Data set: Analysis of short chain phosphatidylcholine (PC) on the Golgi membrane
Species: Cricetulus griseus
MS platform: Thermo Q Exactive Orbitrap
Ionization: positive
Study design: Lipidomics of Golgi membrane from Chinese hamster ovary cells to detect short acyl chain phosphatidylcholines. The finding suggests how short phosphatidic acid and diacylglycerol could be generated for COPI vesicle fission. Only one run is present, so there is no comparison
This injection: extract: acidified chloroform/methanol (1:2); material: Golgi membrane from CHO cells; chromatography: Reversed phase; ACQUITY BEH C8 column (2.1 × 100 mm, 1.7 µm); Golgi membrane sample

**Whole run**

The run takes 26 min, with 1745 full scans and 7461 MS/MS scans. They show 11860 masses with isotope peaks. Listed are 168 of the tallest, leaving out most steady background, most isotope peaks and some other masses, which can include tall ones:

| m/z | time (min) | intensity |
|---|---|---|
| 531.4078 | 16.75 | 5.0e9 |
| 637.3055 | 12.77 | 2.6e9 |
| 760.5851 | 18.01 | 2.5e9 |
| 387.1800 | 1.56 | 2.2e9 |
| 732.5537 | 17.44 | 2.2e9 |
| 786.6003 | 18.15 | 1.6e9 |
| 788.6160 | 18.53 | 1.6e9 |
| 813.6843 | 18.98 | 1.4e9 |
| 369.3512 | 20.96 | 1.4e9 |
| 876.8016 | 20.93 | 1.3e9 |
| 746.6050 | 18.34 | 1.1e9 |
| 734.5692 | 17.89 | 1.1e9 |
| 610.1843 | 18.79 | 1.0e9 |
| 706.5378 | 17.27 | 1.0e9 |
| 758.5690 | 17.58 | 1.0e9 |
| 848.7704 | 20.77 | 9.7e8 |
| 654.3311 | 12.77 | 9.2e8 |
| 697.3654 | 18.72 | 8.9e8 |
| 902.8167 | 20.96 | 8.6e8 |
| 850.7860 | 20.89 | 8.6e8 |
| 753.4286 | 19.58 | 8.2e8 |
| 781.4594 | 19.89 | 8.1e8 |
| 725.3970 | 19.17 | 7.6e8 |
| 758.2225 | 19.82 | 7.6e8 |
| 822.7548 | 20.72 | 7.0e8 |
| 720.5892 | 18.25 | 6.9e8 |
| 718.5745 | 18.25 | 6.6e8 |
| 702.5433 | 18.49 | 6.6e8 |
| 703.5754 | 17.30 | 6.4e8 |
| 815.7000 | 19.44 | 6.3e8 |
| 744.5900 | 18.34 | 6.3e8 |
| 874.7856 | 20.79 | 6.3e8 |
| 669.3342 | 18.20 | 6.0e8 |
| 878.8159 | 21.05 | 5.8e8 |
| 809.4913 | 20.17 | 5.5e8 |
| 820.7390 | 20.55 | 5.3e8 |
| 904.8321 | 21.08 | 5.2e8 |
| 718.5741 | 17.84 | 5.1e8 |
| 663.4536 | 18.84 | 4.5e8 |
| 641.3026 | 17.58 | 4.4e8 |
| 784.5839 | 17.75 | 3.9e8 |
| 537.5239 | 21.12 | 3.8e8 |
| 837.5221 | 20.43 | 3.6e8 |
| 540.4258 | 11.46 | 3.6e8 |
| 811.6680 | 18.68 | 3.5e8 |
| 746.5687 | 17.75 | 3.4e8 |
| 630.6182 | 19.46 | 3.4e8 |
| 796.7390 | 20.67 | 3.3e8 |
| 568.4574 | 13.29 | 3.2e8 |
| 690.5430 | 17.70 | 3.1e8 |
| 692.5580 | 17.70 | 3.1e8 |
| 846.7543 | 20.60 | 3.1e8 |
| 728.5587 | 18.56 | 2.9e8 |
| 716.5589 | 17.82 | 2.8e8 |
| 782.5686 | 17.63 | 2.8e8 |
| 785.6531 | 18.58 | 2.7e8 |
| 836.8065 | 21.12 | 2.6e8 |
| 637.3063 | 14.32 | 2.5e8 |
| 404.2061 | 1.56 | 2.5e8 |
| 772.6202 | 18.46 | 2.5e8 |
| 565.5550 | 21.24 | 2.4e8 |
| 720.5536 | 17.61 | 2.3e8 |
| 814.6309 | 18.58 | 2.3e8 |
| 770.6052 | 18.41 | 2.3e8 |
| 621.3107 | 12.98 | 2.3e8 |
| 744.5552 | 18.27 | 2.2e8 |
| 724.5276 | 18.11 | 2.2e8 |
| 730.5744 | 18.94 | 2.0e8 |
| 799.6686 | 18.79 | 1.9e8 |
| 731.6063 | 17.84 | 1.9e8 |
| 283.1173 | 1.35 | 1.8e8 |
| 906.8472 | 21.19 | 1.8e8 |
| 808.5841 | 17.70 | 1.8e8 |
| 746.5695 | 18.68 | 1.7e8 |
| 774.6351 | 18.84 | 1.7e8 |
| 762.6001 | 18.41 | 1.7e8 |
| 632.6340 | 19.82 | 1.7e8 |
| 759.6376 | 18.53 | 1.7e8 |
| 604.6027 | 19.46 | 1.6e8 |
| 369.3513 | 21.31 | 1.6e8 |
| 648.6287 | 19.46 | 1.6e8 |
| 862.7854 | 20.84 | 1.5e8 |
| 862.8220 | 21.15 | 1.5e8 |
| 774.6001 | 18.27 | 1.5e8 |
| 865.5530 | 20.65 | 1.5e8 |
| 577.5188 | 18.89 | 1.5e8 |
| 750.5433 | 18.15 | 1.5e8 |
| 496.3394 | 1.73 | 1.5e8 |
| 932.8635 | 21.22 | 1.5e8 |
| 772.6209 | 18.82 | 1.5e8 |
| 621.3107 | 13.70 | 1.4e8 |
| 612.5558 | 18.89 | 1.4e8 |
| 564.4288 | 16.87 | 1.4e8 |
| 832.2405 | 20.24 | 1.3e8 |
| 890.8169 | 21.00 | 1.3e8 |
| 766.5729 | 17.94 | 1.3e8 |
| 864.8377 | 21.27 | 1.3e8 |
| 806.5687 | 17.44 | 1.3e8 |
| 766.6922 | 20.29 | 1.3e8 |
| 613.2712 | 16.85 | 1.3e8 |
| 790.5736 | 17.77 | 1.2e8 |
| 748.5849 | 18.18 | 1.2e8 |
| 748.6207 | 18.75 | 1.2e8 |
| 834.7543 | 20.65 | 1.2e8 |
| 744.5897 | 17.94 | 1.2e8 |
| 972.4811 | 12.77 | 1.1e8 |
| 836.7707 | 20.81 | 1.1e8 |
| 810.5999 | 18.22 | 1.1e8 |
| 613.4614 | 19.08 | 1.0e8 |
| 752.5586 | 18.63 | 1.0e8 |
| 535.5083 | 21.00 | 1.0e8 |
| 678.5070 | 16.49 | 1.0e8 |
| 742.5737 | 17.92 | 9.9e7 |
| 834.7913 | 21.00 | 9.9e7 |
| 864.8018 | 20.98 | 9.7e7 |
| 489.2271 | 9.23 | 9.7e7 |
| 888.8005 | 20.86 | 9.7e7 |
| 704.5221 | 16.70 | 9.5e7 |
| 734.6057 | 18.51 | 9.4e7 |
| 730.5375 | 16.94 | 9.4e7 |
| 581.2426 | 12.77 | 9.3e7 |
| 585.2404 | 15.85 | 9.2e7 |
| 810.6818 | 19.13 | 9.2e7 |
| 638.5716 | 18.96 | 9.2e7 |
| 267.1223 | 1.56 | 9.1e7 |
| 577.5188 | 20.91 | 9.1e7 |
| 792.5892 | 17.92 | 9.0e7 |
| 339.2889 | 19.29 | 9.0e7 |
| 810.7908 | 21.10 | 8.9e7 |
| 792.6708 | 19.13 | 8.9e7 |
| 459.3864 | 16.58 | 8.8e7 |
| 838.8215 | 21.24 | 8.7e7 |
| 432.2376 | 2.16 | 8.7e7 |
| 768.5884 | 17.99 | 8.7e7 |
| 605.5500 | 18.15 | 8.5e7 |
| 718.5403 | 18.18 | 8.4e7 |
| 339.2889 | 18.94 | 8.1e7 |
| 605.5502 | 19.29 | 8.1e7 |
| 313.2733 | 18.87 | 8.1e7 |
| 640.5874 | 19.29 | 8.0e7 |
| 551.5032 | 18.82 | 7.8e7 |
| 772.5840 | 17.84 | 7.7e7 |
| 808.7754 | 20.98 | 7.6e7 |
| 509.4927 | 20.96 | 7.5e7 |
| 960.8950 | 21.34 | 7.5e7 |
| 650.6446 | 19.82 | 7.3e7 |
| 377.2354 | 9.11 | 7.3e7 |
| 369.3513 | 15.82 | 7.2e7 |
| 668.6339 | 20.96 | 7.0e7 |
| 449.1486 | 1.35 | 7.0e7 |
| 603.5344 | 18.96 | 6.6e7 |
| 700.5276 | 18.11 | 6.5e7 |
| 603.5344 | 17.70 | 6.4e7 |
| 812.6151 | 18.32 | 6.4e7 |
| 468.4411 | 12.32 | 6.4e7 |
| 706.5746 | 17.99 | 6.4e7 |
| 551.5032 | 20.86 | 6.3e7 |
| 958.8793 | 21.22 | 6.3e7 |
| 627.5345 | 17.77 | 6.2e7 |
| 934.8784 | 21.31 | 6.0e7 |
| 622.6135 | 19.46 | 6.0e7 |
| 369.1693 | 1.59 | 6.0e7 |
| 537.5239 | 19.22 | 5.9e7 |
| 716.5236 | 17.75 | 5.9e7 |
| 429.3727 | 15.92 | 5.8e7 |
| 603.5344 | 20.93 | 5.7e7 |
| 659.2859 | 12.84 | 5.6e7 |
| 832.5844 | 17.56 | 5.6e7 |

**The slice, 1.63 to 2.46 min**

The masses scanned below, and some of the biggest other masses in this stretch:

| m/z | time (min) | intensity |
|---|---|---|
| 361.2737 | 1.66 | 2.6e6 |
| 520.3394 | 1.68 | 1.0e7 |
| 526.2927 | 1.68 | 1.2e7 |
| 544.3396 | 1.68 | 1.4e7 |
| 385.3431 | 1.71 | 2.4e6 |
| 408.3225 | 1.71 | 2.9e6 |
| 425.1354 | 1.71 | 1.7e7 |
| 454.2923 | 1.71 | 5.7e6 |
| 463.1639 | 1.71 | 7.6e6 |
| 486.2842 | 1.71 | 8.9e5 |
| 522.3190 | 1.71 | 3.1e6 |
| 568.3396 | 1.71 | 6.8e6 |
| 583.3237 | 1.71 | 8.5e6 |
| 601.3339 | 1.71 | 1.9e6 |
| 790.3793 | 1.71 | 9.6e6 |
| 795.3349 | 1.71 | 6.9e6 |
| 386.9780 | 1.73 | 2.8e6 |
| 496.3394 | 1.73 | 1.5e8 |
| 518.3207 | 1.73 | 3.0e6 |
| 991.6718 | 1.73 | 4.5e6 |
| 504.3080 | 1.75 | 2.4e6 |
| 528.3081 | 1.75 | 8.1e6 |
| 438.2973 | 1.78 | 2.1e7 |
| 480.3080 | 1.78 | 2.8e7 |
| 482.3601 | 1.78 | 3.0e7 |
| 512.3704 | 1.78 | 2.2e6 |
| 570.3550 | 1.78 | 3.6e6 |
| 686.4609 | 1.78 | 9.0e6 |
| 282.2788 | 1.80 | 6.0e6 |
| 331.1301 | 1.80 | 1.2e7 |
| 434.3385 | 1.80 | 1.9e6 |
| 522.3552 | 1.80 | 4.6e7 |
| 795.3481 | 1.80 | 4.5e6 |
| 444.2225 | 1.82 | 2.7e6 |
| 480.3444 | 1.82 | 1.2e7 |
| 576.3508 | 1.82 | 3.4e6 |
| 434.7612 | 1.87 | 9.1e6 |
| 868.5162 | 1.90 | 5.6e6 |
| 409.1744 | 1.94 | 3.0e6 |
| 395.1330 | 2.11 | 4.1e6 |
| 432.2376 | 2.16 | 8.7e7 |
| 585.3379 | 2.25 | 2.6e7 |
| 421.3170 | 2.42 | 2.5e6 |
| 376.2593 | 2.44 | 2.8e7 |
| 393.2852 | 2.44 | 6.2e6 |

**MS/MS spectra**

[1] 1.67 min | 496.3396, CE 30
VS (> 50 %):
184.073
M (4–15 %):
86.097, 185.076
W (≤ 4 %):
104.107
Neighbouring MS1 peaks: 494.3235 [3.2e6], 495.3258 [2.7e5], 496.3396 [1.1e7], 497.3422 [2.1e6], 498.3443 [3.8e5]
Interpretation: Lipid: LPC 16:0 (C24H50NO7P, [M+H]+).
Peak formulas, by exact mass:
  184.073: C5H15NO4P+
  86.097: C5H12N+

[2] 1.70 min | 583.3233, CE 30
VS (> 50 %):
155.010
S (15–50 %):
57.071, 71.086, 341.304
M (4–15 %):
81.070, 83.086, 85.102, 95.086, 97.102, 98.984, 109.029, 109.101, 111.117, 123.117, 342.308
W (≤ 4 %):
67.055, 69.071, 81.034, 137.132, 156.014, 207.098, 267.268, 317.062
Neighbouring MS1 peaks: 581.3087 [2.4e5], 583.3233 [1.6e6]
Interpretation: Probably LPI 18:0, C27H53O12P, as [M+H-H2O]+.
Peak formulas, by exact mass:
  341.304: C21H41O3+
  155.010: C3H8O5P+
  111.117: C8H15+
  109.101: C8H13+
  109.029: C6H5O2+
  98.984: H4O4P+
  97.102: C7H13+
  95.086: C7H11+
  85.102: C6H13+
  83.086: C6H11+
  81.070: C6H9+
  71.086: C5H11+
  57.071: C4H9+

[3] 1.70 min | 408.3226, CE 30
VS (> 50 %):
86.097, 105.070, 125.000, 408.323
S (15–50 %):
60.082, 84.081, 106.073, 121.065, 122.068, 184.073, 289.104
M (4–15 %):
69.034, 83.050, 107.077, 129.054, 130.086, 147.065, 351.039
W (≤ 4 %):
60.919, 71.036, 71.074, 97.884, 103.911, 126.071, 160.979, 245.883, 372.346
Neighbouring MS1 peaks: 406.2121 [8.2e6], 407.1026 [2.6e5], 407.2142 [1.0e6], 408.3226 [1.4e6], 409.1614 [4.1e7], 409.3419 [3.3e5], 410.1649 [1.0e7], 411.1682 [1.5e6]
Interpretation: Tentative composition C21H47NO4P+.
Peak formulas, by exact mass:
  408.323: precursor
  184.073: C5H15NO4P+
  125.000: C2H6O4P+
  121.065: C8H9O+
  105.070: C8H9+
  86.097: C5H12N+
  84.081: C5H10N+
  83.050: C5H7O+
  69.034: C4H5O+
  60.082: C3H10N+

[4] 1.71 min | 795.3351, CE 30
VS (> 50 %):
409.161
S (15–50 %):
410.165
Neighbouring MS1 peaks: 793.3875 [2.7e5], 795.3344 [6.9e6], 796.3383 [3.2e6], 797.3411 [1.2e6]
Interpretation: Likely formula C22H26O6 ([2M+Na]+, ion C44H52NaO12+). Another ion of the same compound would help confirm this.
Peak formulas, by exact mass:
  409.161: C22H26NaO6+

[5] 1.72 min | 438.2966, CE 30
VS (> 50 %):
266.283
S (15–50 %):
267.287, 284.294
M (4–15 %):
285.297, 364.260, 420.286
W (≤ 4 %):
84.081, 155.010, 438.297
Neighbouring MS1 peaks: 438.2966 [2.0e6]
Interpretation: Composition C21H45NO6P+; not identified further.

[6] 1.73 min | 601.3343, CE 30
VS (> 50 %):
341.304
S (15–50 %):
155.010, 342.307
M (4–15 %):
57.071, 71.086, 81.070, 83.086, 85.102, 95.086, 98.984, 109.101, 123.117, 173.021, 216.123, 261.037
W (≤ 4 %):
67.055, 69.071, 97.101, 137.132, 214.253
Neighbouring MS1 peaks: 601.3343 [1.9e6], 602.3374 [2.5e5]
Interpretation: Appears at about the same time as scan 2, and the two masses fit one molecule, C27H53O12P, as [M+H-H2O]+ there and [M+H]+ here. The ion is then C27H54O12P+.

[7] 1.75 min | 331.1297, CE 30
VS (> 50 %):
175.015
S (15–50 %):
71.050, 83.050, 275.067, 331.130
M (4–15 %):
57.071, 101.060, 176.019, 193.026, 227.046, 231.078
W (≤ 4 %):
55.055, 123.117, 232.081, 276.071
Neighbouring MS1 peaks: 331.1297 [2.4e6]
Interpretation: Neutral losses: C4H8 to 275.067. Low-mass fragments fit 101.060 C5H9O2+, 83.050 C5H7O+, 71.050 C4H7O+.

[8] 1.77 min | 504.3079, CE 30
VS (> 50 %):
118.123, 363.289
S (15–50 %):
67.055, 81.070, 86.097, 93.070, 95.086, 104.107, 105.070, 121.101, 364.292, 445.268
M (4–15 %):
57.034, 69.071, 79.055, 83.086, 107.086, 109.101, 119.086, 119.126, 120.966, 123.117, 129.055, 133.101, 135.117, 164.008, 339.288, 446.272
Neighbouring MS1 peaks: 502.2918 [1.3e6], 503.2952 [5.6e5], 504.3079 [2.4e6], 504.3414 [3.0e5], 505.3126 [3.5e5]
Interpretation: Tentative composition C25H47NO7P+.
Peak formulas, by exact mass:
  363.289: C23H39O3+
  135.117: C10H15+
  133.101: C10H13+
  129.055: C6H9O3+
  121.101: C9H13+
  119.086: C9H11+
  118.123: C6H16NO+
  109.101: C8H13+
  107.086: C8H11+
  105.070: C8H9+
  104.107: C5H14NO+
  95.086: C7H11+
  93.070: C7H9+
  86.097: C5H12N+
  83.086: C6H11+
  81.070: C6H9+
  79.055: C6H7+
  69.071: C5H9+
  67.055: C5H7+
  57.034: C3H5O+

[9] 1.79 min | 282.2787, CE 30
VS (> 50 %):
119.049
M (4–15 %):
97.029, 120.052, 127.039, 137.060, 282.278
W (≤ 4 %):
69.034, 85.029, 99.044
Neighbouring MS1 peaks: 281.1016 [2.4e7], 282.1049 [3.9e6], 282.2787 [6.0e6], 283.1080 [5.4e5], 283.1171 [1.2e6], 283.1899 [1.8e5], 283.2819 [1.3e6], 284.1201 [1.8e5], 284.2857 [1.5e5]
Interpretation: Tentative composition C18H36NO+.

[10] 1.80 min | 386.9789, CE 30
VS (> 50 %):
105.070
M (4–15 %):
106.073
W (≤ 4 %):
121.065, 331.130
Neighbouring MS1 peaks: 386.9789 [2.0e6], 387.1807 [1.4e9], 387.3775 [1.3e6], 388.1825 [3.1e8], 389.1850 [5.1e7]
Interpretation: Low-mass fragments fit 105.070 C8H9+. Ranked ion formulas (unconfirmed): C17H12BrN2O2S+, score 0.17. The spectrum may be mixed.

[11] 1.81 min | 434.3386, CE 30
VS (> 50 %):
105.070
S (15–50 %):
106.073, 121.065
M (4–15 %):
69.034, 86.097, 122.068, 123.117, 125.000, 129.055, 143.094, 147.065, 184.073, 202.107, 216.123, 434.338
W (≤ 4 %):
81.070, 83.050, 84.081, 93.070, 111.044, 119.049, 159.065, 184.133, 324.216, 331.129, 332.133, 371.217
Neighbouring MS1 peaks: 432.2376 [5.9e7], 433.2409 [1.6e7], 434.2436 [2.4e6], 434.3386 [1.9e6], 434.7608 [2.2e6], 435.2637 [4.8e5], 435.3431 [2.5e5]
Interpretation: Low-mass fragments fit 129.055 C6H9O3+, 121.065 C8H9O+, 105.070 C8H9+, 86.097 C5H12N+, 69.034 C4H5O+. The spectrum may be mixed.

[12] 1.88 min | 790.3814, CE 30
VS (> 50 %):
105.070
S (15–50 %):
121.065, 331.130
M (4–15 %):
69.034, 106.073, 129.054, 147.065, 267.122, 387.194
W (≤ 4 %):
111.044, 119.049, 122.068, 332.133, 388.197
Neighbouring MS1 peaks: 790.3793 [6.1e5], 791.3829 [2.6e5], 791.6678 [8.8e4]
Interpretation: Elutes with scan 4, and together they fit one molecule, C22H26O6, as [2M+Na]+ there and [2M+NH4]+ here. That would make the ion C44H56NO12+.
Peak formulas, by exact mass:
  147.065: C6H11O4+
  129.054: C6H9O3+
  121.065: C8H9O+
  105.070: C8H9+
  69.034: C4H5O+

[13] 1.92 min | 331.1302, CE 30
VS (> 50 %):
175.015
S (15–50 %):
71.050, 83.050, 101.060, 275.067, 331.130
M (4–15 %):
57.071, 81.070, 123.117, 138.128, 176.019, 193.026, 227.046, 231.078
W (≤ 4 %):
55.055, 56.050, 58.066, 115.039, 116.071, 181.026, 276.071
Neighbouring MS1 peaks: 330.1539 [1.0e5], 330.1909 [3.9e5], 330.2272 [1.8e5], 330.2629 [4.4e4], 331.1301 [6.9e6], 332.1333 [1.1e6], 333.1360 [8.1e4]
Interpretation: Neutral losses: C4H8 to 275.067. Low-mass fragments fit 138.128 C9H16N+, 101.060 C5H9O2+, 83.050 C5H7O+, 81.070 C6H9+, 71.050 C4H7O+.

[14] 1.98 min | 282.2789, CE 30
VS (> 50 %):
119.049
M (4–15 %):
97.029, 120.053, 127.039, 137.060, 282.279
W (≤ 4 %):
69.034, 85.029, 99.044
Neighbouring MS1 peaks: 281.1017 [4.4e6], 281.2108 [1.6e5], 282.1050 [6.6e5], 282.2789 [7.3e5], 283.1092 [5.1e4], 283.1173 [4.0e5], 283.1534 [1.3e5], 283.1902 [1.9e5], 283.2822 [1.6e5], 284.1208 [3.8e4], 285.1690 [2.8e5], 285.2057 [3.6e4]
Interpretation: Tentative composition C18H36NO+.

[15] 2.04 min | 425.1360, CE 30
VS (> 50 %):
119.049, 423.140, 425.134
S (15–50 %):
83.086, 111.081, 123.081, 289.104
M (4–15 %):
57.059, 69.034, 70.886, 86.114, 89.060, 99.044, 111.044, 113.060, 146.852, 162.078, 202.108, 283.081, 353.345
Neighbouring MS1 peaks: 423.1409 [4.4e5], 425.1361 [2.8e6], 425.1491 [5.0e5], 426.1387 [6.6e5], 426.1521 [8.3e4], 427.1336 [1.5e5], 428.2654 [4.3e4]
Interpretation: This mass peaks at the same time as that of scan 4, and the two masses fit one molecule, C22H26O6, as [2M+Na]+ there and [M+K]+ here. So this ion is probably C22H26KO6+.

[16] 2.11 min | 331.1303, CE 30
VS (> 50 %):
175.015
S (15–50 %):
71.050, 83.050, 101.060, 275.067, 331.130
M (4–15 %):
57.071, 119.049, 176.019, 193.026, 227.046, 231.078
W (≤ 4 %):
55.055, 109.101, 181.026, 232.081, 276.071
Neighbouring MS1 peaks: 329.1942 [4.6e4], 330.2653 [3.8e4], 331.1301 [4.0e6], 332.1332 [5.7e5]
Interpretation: Neutral losses: C4H8 to 275.067. Ranked ion formulas (unconfirmed): C15H24O6P+, score 0.79; C20H20NaO3+, score 0.13. Top candidate: [M+H]+ of C15H23O6P. Under C15H24O6P+: assigned ions: 231.078 C10H16O4P+, 227.046 C10H12O4P+, 193.026 C6H10O5P+, 175.015 C6H8O4P+, 119.049 C8H7O+, 101.060 C5H9O2+, 83.050 C5H7O+, 71.050 C4H7O+, 57.071 C4H9+.

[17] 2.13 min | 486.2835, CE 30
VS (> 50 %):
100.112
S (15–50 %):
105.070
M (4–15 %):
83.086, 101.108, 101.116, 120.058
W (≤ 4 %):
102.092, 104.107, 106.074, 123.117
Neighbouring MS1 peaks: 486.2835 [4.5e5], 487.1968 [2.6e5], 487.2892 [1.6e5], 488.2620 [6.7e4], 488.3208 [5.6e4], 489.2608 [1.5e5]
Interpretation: Low-mass fragments fit 105.070 C8H9+, 101.108 C5H13N2+, 100.112 C6H14N+, 83.086 C6H11+. Ranked ion formulas (unconfirmed): C27H37N5NaO2+, score 0.10.

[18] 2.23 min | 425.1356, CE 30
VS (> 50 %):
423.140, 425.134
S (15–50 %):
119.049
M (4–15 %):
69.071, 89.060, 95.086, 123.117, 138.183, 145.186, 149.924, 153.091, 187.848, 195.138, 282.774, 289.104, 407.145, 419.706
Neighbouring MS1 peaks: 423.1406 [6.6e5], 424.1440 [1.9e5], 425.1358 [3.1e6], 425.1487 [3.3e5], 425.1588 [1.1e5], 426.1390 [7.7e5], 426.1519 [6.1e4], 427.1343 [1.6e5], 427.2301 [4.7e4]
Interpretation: This mass peaks at the same time as that of scan 4, and together they fit one molecule, C22H26O6, as [2M+Na]+ there and [M+K]+ here. So this ion is probably C22H26KO6+.

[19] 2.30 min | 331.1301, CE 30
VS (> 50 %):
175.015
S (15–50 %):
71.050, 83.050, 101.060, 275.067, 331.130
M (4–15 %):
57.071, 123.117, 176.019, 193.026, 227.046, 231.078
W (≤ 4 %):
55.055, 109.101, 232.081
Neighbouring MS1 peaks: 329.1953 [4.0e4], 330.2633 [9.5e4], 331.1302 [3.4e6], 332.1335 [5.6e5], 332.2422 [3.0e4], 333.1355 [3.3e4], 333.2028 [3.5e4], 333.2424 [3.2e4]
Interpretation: Neutral losses: C4H8 to 275.067. Low-mass fragments fit 101.060 C5H9O2+, 83.050 C5H7O+, 71.050 C4H7O+.

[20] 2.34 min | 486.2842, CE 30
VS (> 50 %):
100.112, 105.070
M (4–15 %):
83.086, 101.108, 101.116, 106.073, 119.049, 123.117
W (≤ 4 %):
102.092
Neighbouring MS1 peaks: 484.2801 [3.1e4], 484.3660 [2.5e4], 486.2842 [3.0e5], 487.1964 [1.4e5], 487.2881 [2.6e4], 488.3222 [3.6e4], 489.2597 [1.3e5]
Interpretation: Low-mass fragments fit 105.070 C8H9+, 101.108 C5H13N2+, 100.112 C6H14N+, 83.086 C6H11+. Ranked ion formulas (unconfirmed): C22H41N5O5P+, score 0.14.

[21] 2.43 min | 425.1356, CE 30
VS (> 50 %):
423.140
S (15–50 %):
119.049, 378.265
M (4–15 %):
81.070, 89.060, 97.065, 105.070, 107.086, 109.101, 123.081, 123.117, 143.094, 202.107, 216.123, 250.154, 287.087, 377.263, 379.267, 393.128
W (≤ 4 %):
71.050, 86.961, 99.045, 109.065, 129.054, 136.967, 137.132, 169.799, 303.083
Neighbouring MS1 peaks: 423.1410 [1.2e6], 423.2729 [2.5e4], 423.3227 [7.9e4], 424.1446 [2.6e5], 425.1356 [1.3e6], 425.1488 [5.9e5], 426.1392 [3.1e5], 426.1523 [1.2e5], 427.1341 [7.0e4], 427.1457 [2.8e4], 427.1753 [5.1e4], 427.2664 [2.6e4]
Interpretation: This mass peaks at the same time as that of scan 4, and together they fit one molecule, C22H26O6, as [2M+Na]+ there and [M+K]+ here. That would make the ion C22H26KO6+.

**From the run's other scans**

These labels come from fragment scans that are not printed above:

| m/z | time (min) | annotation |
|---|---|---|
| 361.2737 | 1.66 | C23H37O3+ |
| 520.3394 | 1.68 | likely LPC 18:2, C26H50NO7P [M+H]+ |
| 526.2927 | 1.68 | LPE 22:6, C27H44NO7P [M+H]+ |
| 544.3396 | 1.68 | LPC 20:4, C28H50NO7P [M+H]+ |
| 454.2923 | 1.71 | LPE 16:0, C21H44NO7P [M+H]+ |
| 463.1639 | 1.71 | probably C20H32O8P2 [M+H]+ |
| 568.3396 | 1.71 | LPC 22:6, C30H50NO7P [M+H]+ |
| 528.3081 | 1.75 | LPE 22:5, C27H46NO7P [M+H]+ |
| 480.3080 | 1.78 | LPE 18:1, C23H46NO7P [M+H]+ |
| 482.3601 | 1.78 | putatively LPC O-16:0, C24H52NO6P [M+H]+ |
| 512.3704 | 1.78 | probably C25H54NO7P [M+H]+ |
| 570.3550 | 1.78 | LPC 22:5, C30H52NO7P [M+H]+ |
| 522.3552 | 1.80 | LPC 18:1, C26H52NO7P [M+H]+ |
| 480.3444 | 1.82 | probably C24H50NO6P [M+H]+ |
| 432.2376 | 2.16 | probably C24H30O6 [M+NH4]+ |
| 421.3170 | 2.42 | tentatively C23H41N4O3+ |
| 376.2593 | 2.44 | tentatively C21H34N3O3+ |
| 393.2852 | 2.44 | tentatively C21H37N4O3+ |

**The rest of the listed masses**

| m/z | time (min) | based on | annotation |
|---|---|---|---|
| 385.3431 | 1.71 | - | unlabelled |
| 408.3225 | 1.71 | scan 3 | tentatively C21H47NO4P+ |
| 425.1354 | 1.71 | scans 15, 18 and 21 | probably C22H26KO6+ |
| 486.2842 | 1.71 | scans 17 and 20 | unlabelled |
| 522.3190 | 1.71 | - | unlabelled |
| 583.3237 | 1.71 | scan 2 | likely LPI 18:0, C27H53O12P [M+H-H2O]+ |
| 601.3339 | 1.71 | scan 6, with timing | probably [M+H]+ of the molecule that gives 583.3237 (likely LPI 18:0) |
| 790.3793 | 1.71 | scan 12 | probably C22H26O6 [2M+NH4]+ |
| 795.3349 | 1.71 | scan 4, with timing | probably [2M+Na]+ of the molecule that gives 790.3793 (C22H26O6) |
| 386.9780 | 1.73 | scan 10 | unlabelled |
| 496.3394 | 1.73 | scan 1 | LPC 16:0, C24H50NO7P [M+H]+ |
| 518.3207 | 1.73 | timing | probably [M+Na]+ of the molecule that gives 496.3394 (LPC 16:0) |
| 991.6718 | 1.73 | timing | probably [2M+H]+ of the molecule that gives 496.3394 (LPC 16:0) |
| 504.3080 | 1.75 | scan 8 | tentatively C25H47NO7P+ |
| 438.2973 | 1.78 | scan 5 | probably C21H45NO6P+ |
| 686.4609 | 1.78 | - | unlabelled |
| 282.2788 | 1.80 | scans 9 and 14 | tentatively C18H36NO+ |
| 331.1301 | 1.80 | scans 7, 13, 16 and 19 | unlabelled |
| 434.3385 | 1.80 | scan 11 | unlabelled |
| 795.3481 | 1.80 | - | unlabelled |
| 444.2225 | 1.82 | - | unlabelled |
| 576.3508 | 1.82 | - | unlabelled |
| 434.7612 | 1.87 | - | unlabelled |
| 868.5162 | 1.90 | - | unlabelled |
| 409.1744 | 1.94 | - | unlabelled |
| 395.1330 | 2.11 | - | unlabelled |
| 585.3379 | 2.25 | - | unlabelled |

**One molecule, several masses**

- At 1.71 min, 2 masses probably come from one molecule, likely LPI 18:0 (C27H53O12P): 583.3237 [M+H-H2O]+ and 601.3339 [M+H]+.
- At 1.71 min, 2 masses probably come from one molecule, C22H26O6: 790.3793 [2M+NH4]+ and 795.3349 [2M+Na]+.
- At 1.73 min, 3 masses probably come from one molecule, LPC 16:0 (C24H50NO7P): 496.3394 [M+H]+, 518.3207 [M+Na]+ and 991.6718 [2M+H]+.